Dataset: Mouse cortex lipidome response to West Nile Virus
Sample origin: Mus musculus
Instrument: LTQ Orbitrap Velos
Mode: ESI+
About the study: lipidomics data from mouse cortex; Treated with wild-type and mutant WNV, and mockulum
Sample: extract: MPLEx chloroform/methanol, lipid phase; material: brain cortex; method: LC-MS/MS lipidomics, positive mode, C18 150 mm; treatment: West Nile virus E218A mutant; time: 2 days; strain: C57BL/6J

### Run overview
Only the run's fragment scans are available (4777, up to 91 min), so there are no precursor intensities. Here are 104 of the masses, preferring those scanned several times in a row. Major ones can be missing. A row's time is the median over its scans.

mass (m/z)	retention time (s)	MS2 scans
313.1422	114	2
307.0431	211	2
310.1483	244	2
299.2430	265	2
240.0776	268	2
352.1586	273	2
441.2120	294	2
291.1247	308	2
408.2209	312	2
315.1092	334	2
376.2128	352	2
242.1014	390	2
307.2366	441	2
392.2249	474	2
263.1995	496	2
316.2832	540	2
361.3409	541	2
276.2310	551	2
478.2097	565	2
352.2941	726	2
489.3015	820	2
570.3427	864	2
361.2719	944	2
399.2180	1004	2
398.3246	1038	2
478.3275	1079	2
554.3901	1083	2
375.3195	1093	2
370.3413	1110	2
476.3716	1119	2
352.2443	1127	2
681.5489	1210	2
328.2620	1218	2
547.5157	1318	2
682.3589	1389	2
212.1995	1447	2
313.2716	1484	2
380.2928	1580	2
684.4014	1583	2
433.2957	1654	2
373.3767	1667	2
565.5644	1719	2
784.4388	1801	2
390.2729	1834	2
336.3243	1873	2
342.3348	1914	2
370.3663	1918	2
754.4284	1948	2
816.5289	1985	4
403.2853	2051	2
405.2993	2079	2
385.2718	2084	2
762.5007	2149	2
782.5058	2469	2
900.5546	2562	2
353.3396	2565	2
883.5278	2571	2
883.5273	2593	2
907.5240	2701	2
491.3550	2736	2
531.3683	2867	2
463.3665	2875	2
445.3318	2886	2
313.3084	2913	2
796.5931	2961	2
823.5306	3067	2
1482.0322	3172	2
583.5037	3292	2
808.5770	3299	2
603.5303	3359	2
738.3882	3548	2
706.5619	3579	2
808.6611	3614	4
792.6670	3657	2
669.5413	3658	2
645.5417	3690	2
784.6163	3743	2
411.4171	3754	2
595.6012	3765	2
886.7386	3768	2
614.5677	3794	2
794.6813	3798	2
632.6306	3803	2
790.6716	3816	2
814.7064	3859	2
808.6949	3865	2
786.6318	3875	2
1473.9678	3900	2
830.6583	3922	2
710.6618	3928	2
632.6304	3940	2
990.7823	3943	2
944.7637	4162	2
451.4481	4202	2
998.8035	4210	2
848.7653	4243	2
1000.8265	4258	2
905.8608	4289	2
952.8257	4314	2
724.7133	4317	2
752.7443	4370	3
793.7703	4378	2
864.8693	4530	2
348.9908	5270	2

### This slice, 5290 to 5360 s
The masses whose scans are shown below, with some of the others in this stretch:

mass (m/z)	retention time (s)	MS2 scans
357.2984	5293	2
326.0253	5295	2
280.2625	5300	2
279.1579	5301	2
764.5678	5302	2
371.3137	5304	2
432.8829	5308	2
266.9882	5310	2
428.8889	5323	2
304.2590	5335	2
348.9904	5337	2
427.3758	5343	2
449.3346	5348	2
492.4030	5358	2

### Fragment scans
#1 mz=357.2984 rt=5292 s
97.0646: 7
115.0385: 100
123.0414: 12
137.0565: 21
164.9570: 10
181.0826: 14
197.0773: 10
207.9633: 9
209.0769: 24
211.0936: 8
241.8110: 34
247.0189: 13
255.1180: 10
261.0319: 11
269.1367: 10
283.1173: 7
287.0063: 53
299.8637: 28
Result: Ion C21H41O4+, likely [M+H]+ of C21H40O4; structure open.

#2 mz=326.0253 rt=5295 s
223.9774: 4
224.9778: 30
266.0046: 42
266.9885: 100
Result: Mass differences fit C2H4O2 to 266.0046. Formula candidates: C12H12N3O4S2+ 0.11.

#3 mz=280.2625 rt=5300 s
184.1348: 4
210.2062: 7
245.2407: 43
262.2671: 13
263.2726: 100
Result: Ion formula C18H34NO+; adduct and structure open. A better scan would help confirm this. Much of the strong signal is not assigned to this ion.

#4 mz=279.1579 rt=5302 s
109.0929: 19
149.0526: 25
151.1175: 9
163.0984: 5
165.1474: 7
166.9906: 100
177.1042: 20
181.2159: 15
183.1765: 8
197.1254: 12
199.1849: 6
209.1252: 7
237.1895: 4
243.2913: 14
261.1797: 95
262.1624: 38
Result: Ion formula C16H23O4+; adduct and structure open. A better scan would help confirm this. Much of the strong signal is not assigned to this ion.

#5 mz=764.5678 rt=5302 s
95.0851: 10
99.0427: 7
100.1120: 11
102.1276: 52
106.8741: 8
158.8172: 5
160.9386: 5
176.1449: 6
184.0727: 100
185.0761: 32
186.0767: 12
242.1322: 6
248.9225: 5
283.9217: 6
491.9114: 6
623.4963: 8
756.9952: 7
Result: By mass alone: 102.1276 C6H16N+, 100.1120 C6H14N+, 95.0851 C7H11+.

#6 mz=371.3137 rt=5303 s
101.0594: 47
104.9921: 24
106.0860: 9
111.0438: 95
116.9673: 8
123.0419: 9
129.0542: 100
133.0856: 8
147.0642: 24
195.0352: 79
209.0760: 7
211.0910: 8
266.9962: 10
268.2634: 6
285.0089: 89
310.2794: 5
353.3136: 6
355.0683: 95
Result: Ion C22H43O4+, likely [M+H]+ of C22H42O4; structure open.

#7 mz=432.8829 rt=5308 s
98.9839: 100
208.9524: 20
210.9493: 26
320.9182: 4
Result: Reads as inorganic or metal-containing ion. (p = 0.80)

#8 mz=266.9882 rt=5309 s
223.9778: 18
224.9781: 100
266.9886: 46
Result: Reads as inorganic or metal-containing ion. (p = 0.80)

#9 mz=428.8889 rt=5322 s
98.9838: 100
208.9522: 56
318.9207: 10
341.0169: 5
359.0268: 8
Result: Likely Tris(1,3-dichloro-2-propyl) phosphate, O=P(OC(CCl)CCl)(OC(CCl)CCl)OC(CCl)CCl or a close isomer (C9H15Cl6O4P, [M+H]+). (p = 0.77).
Peak formulas, by exact mass:
  m/z 208.9522 C3H8Cl2O4P+
Chance of each structure for C9H15Cl6O4P [M+H]+:
  Tris(1,3-dichloro-2-propyl) phosphate, O=P(OC(CCl)CCl)(OC(CCl)CCl)OC(CCl)CCl 49%
  none of these 51%

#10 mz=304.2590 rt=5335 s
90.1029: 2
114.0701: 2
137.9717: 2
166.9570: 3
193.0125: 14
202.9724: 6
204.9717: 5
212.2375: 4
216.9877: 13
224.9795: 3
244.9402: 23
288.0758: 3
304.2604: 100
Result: Ion formula C18H35NNaO+; adduct and structure open. Another ion of the same compound would help confirm this.

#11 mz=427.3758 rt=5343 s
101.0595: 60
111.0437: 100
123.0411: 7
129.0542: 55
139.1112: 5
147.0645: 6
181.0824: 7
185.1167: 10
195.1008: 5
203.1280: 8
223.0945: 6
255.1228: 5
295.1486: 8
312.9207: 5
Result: Ion C26H51O4+, likely [M+H]+ of C26H50O4; structure open. (p = 0.95).
Peak formulas, by exact mass:
  m/z 101.0595 C5H9O2+
  m/z 111.0437 C6H7O2+
  m/z 129.0542 C6H9O3+
  m/z 139.1112 C9H15O+
  m/z 147.0645 C6H11O4+
  m/z 185.1167 C10H17O3+
  m/z 203.1280 C10H19O4+
Chance of each structure for C26H50O4 [M+H]+:
  bis(8-methylnonyl) hexanedioate, CC(C)CCCCCCCOC(=O)CCCCC(=O)OCCCCCCCC(C)C 21%
  didecyl hexanedioate, CCCCCCCCCCOC(=O)CCCCC(=O)OCCCCCCCCCC 8%
  bis(5-methyl-2-propan-2-ylhexyl) hexanedioate, CC(C)CCC(COC(=O)CCCCC(=O)OCC(CCC(C)C)C(C)C)C(C)C 3%
  none of these 68%

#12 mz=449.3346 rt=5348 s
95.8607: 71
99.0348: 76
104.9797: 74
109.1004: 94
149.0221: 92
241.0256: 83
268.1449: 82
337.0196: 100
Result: Best ion formula, uncertain: C26H45N2O4+. A better scan would help confirm this.

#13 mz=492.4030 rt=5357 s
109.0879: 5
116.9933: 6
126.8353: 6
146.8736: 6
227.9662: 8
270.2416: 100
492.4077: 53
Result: Formula candidates: C30H54NO4+ 0.44.

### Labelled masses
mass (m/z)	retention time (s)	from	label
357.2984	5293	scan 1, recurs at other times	probably C21H40O4 [M+H]+ (perhaps background, or a peak's tail)
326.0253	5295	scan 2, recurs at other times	unknown (perhaps background, or a peak's tail)
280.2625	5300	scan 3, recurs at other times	probably C18H34NO+ (the spectrum may be mixed) (perhaps background, or a peak's tail)
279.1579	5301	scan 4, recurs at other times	probably C16H23O4+ (the spectrum may be mixed) (perhaps background, or a peak's tail)
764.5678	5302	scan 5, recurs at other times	unknown (perhaps background, or a peak's tail)
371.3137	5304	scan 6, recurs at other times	probably C22H42O4 [M+H]+ (perhaps background, or a peak's tail)
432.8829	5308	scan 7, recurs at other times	probably an inorganic or metal-containing ion (perhaps background, or a peak's tail)
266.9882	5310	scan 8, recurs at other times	probably an inorganic or metal-containing ion (perhaps background, or a peak's tail)
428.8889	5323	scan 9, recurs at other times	likely Tris(1,3-dichloro-2-propyl) phosphate or an isomer, C9H15Cl6O4P [M+H]+, usually a lab contaminant (perhaps background, or a peak's tail)
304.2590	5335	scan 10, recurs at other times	probably C18H35NNaO+ (perhaps background, or a peak's tail)
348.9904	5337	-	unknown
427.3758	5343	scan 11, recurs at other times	probably C26H50O4 [M+H]+ (perhaps background, or a peak's tail)
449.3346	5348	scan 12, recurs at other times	tentatively C26H45N2O4+ (perhaps background, or a peak's tail)
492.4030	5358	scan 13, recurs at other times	unknown (perhaps background, or a peak's tail)